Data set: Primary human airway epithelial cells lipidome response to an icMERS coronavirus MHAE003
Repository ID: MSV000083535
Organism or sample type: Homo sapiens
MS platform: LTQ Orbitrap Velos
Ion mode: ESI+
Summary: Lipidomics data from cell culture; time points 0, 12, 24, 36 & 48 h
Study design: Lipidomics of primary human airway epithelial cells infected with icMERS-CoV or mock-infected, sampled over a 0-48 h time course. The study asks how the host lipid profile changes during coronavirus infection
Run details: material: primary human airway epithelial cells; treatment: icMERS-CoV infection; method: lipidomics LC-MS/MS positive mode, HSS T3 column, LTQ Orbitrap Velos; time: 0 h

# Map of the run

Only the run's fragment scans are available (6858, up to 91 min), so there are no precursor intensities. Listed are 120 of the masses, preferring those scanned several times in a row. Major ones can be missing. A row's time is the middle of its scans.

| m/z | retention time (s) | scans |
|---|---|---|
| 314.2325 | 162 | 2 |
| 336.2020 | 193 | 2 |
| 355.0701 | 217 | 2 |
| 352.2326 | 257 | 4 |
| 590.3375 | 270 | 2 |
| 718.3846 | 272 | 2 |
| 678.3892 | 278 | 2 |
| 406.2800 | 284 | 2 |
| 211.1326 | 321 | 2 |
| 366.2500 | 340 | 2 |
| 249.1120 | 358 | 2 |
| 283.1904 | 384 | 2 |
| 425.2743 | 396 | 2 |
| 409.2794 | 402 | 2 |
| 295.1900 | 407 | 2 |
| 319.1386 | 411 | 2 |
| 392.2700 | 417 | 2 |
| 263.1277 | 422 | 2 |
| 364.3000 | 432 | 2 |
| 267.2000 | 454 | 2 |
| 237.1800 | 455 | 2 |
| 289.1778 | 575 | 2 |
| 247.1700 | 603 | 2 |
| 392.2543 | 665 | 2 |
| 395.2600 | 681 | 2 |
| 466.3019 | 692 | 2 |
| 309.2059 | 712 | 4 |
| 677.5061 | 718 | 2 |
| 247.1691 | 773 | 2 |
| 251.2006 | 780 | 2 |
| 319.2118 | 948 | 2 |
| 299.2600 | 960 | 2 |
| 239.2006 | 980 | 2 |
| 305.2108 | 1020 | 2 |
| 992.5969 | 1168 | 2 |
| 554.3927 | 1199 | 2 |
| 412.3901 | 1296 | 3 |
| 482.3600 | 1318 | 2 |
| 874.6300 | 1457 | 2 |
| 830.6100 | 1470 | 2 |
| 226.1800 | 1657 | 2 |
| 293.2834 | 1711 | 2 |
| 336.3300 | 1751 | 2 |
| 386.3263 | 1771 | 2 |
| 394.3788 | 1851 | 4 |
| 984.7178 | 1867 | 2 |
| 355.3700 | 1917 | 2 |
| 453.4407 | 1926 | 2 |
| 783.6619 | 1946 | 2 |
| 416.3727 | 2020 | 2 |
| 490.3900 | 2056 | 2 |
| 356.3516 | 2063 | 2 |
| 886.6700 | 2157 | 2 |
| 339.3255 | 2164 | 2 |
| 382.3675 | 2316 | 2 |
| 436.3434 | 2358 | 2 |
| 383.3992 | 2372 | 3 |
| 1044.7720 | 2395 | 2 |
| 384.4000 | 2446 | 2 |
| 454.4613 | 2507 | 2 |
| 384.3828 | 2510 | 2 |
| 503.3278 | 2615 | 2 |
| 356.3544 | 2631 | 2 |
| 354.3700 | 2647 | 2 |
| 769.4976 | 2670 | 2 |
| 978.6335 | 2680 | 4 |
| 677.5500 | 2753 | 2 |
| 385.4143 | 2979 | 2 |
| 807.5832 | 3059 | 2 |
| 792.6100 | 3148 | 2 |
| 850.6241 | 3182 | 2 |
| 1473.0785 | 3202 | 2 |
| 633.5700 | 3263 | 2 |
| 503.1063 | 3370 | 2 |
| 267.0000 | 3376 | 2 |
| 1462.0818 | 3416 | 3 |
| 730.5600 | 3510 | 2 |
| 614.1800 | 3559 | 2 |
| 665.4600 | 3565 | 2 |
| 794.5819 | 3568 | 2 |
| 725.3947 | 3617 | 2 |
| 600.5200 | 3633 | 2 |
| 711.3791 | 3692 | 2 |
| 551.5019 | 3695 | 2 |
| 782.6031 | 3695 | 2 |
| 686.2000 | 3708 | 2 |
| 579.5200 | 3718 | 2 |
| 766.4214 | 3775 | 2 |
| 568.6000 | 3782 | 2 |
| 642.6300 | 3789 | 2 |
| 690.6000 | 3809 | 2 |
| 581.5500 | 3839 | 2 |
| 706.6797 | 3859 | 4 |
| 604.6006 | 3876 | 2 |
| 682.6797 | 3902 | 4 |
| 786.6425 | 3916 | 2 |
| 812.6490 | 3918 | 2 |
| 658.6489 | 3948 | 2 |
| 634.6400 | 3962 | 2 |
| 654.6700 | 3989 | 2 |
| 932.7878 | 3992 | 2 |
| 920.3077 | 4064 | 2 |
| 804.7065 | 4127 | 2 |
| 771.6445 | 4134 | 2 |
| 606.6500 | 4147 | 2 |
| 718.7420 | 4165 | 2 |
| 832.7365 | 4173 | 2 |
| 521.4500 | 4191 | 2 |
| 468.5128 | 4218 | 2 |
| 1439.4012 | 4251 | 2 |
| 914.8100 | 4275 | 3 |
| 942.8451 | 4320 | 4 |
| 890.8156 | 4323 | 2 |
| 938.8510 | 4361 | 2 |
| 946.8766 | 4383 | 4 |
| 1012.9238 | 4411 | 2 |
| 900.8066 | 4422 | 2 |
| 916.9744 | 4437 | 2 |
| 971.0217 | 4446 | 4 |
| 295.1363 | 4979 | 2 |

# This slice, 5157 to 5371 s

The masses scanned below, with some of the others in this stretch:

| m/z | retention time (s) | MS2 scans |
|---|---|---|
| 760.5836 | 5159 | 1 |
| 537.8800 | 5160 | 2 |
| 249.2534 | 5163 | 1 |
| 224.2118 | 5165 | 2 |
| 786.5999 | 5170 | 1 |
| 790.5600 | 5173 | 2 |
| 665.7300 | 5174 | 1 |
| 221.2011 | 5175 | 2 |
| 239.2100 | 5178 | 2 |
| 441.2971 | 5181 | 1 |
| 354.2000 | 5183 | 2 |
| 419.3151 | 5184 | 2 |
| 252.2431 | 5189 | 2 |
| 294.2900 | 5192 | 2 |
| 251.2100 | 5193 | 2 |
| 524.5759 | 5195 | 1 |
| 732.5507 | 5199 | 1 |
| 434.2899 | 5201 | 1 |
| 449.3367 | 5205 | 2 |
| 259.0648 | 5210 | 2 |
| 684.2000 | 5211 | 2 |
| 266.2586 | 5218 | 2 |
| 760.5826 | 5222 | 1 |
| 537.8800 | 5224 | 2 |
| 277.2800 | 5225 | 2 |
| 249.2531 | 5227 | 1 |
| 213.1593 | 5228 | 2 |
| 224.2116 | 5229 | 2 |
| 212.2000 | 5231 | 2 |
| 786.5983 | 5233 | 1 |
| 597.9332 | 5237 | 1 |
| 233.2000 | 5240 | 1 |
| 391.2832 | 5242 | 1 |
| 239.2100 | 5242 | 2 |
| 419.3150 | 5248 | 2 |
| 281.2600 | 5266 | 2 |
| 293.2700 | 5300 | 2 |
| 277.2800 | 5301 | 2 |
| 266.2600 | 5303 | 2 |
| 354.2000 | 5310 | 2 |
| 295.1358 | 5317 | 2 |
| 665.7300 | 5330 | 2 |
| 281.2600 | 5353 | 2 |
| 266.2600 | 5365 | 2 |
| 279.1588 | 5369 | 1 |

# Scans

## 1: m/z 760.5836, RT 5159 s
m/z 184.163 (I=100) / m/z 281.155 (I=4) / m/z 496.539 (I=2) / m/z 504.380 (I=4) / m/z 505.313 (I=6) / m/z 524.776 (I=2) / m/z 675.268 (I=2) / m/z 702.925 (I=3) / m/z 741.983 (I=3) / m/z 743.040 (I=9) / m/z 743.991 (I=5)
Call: Tentative composition C42H83NO8P+. A better scan would help confirm this. Much of the strong signal is not assigned to this ion.

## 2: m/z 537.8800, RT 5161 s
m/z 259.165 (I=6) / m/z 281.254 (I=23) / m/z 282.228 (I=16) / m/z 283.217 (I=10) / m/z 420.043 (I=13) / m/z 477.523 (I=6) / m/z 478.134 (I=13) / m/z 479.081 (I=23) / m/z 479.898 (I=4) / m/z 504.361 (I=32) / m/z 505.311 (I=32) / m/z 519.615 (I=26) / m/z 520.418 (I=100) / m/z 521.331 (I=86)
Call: Reads as inorganic or metal-containing ion. A better scan would help confirm this.

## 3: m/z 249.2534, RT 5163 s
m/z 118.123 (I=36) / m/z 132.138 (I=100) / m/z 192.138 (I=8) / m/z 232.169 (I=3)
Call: Low-mass fragments fit 132.138 C7H18NO+, 118.123 C6H16NO+.

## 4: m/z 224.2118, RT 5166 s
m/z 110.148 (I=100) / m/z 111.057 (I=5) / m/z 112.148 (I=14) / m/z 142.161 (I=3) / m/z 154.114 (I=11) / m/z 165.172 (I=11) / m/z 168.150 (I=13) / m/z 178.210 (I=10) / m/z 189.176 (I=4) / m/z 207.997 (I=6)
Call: Ion formula C13H26N3+; adduct and structure open. A better scan would help confirm this. Much of the strong signal is not assigned to this ion.

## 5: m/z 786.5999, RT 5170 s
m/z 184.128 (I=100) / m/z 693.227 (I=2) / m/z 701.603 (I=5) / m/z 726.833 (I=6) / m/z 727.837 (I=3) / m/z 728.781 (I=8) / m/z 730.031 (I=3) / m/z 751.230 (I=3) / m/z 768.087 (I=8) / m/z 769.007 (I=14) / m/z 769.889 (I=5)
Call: Tentative composition C44H85NO8P+. Much of the strong signal is not assigned to this ion.

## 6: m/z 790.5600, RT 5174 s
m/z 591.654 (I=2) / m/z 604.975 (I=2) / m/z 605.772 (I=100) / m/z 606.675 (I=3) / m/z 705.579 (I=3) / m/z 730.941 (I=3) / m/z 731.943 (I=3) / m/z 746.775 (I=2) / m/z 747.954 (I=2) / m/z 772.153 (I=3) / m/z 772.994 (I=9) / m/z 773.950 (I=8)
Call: Ion formula C42H81NO10P+; adduct and structure open. A better scan would help confirm this. Much of the strong signal is not assigned to this ion.

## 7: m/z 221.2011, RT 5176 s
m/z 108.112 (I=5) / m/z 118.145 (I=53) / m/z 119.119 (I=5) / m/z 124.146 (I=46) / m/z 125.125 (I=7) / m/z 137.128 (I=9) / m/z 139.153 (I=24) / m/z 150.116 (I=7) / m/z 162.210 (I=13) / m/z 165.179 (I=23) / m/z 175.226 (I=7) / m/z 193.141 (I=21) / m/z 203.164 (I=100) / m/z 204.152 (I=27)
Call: Ion formula C14H25N2+; adduct and structure open. This ion alone may not settle the call. Much of the strong signal is not assigned to this ion.

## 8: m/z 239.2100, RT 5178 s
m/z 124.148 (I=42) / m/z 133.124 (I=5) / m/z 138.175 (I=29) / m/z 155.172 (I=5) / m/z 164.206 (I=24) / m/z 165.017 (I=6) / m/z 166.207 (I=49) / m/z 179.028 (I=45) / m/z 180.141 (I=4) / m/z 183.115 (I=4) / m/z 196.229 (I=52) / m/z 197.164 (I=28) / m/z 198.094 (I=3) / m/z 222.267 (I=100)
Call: Ion formula C14H27N2O+; adduct and structure open. A better scan would help confirm this. Much of the strong signal is not assigned to this ion.

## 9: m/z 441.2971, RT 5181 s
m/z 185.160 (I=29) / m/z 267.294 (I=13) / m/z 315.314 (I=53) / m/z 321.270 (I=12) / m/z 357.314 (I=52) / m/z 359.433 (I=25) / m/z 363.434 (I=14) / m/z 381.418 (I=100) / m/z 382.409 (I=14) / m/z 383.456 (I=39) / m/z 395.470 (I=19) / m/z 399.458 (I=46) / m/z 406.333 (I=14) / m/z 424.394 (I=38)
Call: Tentative composition C26H42NaO4+. This ion alone may not settle the call.

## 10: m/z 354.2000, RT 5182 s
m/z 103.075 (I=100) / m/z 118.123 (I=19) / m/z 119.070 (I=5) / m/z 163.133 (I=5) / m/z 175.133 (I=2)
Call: Formula candidates: C17H28N3O5+, score 0.11. Low-mass fragments fit 163.133 C8H19O3+, 119.070 C5H11O3+, 118.123 C6H16NO+.

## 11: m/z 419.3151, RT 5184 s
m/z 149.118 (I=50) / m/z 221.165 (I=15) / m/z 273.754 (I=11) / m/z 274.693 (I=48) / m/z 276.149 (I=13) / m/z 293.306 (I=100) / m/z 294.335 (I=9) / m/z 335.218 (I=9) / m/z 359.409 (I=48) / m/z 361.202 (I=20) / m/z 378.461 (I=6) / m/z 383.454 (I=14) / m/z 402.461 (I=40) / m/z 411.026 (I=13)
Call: Tentative composition C26H43O4+. A better scan would help confirm this. Much of the strong signal is not assigned to this ion.

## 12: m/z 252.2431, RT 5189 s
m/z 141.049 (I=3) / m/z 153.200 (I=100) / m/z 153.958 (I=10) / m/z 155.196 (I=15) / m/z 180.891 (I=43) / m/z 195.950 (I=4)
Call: Ion formula C15H30N3+; adduct and structure open. A better scan would help confirm this. Much of the strong signal is not assigned to this ion.

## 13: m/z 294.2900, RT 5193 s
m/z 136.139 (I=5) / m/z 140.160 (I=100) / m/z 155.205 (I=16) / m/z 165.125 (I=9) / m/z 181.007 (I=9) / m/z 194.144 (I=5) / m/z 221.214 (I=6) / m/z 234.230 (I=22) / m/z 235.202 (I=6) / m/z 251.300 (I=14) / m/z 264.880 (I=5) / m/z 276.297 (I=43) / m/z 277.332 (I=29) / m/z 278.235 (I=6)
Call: Ion formula C18H36N3+; adduct and structure open. A better scan would help confirm this. Much of the strong signal is not assigned to this ion.

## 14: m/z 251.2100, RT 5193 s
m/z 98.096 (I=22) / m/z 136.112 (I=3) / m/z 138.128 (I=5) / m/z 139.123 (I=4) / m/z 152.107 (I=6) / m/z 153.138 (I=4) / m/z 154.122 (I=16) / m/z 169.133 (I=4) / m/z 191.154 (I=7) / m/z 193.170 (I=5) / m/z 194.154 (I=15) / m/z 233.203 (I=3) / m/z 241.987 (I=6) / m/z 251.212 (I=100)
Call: Formula candidates: C15H27N2O+, score 0.81. The first would be C15H26N2O as [M+H]+. Low-mass fragments fit 153.138 C9H17N2+, 139.123 C8H15N2+, 138.128 C9H16N+, 136.112 C9H14N+, 98.096 C6H12N+.

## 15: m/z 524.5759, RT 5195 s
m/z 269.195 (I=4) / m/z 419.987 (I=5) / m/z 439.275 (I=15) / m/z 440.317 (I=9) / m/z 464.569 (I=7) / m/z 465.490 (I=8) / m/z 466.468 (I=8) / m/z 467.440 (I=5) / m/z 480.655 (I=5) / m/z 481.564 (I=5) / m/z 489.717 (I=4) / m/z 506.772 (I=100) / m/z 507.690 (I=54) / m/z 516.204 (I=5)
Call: Tentative composition C35H74NO+.

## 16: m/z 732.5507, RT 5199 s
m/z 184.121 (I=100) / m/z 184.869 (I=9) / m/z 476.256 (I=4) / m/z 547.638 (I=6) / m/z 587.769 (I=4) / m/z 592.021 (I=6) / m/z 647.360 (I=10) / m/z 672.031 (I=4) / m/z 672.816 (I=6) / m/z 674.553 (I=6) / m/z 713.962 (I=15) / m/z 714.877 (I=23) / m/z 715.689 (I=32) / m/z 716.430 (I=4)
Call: Tentative composition C40H79NO8P+. A better scan would help confirm this. Much of the strong signal is not assigned to this ion.

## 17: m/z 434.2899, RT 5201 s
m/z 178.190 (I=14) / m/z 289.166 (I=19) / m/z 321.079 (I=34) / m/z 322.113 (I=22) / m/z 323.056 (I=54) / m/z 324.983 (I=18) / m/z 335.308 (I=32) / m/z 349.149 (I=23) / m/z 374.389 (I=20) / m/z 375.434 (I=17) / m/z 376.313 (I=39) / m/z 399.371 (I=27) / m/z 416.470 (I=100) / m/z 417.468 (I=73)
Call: Tentative composition C25H40NO5+. Much of the strong signal is not assigned to this ion.

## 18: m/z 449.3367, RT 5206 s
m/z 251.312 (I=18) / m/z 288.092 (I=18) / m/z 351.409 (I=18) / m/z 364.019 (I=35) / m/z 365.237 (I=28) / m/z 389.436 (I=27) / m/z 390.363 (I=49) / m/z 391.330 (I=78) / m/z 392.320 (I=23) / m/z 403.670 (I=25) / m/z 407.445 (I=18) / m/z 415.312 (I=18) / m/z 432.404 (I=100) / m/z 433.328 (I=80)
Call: Tentative composition C26H45N2O4+. A better scan would help confirm this.

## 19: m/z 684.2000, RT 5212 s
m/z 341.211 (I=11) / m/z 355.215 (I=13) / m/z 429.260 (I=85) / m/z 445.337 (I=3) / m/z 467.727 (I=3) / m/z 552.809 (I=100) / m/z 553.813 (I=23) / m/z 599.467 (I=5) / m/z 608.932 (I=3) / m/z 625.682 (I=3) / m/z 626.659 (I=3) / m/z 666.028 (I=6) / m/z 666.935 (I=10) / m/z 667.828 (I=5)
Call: Reads as siloxane background ion. A better scan would help confirm this.

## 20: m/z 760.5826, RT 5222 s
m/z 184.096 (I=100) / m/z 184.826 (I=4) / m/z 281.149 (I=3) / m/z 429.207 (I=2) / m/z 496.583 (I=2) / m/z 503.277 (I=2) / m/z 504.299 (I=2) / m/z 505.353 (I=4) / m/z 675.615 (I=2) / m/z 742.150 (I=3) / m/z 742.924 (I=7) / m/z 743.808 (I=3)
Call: Tentatively the lipid PC 34:1 (C42H82NO8P, [M+H]+). A better scan would help confirm this.

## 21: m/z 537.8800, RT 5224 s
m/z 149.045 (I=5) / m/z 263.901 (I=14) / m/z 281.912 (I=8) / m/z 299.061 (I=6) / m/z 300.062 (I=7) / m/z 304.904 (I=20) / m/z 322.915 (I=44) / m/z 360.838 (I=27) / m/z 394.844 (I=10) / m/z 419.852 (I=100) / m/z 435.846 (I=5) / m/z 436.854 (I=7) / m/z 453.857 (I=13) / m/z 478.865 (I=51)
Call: Reads as inorganic or metal-containing ion.

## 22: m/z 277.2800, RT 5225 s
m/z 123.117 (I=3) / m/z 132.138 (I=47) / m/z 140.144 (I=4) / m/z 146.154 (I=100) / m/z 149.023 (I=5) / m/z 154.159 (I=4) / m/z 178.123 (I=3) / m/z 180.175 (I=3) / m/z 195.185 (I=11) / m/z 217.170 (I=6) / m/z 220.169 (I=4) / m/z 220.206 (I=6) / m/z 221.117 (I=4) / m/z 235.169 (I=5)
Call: No confident match or formula.

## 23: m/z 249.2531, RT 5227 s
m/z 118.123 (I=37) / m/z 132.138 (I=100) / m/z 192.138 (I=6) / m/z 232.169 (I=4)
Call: Low-mass fragments fit 132.138 C7H18NO+, 118.123 C6H16NO+.

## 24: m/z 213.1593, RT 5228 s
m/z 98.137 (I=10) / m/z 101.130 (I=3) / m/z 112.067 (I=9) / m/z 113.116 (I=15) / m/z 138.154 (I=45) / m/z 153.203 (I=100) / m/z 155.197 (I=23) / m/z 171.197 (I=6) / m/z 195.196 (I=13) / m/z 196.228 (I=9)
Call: Tentative composition C11H21N2O2+. A better scan would help confirm this. Much of the strong signal is not assigned to this ion.

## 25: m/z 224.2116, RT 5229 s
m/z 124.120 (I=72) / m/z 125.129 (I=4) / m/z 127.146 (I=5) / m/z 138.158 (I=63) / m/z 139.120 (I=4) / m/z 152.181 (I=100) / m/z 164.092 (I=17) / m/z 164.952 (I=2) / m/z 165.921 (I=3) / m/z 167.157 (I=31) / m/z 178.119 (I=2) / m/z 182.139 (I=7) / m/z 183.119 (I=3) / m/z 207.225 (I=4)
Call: Ion formula C13H26N3+; adduct and structure open. A better scan would help confirm this. Much of the strong signal is not assigned to this ion.

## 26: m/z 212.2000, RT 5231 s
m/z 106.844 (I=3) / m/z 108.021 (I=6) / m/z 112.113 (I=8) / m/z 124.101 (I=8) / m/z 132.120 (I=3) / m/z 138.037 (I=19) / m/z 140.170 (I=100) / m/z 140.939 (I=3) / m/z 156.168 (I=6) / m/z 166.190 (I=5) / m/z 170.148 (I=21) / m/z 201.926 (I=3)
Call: Tentative composition C13H26NO+. Much of the strong signal is not assigned to this ion.

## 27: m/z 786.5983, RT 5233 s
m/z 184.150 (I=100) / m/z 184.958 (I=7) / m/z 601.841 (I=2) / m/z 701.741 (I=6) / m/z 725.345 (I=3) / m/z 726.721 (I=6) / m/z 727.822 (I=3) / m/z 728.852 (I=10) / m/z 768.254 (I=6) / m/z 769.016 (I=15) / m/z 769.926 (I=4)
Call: Tentative composition C44H85NO8P+. Much of the strong signal is not assigned to this ion.

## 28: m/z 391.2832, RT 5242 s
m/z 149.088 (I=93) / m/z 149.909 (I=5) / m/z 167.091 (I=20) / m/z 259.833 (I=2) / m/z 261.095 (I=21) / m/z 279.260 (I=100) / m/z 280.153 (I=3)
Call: Tentative composition C24H39O4+. A better scan would help confirm this. Much of the strong signal is not assigned to this ion.

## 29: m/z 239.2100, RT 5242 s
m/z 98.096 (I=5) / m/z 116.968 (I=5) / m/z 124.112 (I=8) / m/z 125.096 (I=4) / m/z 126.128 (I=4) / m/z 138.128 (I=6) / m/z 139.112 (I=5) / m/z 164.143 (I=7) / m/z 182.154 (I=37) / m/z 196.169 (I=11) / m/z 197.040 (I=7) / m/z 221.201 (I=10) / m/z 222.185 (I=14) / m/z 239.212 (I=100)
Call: Ion C14H27N2O+, likely [M+H]+ of C14H26N2O; structure open.

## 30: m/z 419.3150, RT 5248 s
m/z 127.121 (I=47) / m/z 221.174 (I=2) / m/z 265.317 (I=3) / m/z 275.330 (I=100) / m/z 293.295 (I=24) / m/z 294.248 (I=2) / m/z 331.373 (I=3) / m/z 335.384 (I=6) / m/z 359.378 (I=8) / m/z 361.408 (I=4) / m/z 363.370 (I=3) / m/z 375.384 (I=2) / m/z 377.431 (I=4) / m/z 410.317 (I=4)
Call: Tentative composition C26H43O4+. A better scan would help confirm this. Much of the strong signal is not assigned to this ion.

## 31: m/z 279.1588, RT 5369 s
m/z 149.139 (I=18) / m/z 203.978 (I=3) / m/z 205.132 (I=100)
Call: Tentative composition C16H23O4+. A better scan would help confirm this. Much of the strong signal is not assigned to this ion.

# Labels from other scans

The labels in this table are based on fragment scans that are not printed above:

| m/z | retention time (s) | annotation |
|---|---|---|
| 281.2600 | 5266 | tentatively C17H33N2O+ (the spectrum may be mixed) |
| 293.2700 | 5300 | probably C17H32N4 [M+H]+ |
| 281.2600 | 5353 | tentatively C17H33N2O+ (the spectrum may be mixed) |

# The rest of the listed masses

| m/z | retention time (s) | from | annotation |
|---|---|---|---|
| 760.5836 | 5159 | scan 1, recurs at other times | tentatively C42H83NO8P+ (the spectrum may be mixed) (perhaps background, or a peak's tail) |
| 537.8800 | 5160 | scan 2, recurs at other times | probably an inorganic or metal-containing ion (perhaps background, or a peak's tail) |
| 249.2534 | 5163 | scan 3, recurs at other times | unassigned (perhaps background, or a peak's tail) |
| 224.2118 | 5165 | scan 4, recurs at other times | probably C13H26N3+ (the spectrum may be mixed) (perhaps background, or a peak's tail) |
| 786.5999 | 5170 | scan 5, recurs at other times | tentatively C44H85NO8P+ (the spectrum may be mixed) (perhaps background, or a peak's tail) |
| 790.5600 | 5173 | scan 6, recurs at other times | probably C42H81NO10P+ (the spectrum may be mixed) (perhaps background, or a peak's tail) |
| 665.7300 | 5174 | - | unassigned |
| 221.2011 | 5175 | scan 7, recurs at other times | probably C14H25N2+ (the spectrum may be mixed) (perhaps background, or a peak's tail) |
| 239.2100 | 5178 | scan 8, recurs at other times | probably C14H27N2O+ (the spectrum may be mixed) (perhaps background, or a peak's tail) |
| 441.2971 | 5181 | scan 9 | tentatively C26H42NaO4+ |
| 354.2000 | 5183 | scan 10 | unassigned |
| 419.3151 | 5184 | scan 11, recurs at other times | tentatively C26H43O4+ (the spectrum may be mixed) (perhaps background, or a peak's tail) |
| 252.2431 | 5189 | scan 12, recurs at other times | probably C15H30N3+ (the spectrum may be mixed) (perhaps background, or a peak's tail) |
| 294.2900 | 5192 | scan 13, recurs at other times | probably C18H36N3+ (the spectrum may be mixed) (perhaps background, or a peak's tail) |
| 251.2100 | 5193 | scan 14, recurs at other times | unassigned (perhaps background, or a peak's tail) |
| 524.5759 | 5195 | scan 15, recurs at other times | tentatively C35H74NO+ (perhaps background, or a peak's tail) |
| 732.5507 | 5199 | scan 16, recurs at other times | tentatively C40H79NO8P+ (the spectrum may be mixed) (perhaps background, or a peak's tail) |
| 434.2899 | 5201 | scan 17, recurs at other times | tentatively C25H40NO5+ (the spectrum may be mixed) (perhaps background, or a peak's tail) |
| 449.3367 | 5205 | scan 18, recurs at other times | tentatively C26H45N2O4+ (perhaps background, or a peak's tail) |
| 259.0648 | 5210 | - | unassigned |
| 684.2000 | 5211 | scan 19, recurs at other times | probably a siloxane background ion (perhaps background, or a peak's tail) |
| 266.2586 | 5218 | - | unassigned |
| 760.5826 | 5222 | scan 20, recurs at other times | tentatively PC 34:1, C42H82NO8P [M+H]+ (perhaps background, or a peak's tail) |
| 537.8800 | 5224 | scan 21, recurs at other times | probably an inorganic or metal-containing ion (perhaps background, or a peak's tail) |
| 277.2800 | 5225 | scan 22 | unassigned |
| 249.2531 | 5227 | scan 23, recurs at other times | unassigned (perhaps background, or a peak's tail) |
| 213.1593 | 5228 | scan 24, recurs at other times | tentatively C11H21N2O2+ (the spectrum may be mixed) (perhaps background, or a peak's tail) |
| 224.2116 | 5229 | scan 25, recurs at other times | probably C13H26N3+ (the spectrum may be mixed) (perhaps background, or a peak's tail) |
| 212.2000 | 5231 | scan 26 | tentatively C13H26NO+ (the spectrum may be mixed) |
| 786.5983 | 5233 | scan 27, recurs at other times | tentatively C44H85NO8P+ (the spectrum may be mixed) (perhaps background, or a peak's tail) |
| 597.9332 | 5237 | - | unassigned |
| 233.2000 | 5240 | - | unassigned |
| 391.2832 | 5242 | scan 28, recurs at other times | tentatively C24H39O4+ (the spectrum may be mixed) (perhaps background, or a peak's tail) |
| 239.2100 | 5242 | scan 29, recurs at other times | probably C14H26N2O [M+H]+ (perhaps background, or a peak's tail) |
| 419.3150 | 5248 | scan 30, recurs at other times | tentatively C26H43O4+ (the spectrum may be mixed) (perhaps background, or a peak's tail) |
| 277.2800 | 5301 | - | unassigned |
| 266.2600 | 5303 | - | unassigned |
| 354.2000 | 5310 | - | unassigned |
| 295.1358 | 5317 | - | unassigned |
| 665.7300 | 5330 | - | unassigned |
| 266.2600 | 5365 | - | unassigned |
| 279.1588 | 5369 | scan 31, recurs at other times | tentatively C16H23O4+ (the spectrum may be mixed) (perhaps background, or a peak's tail) |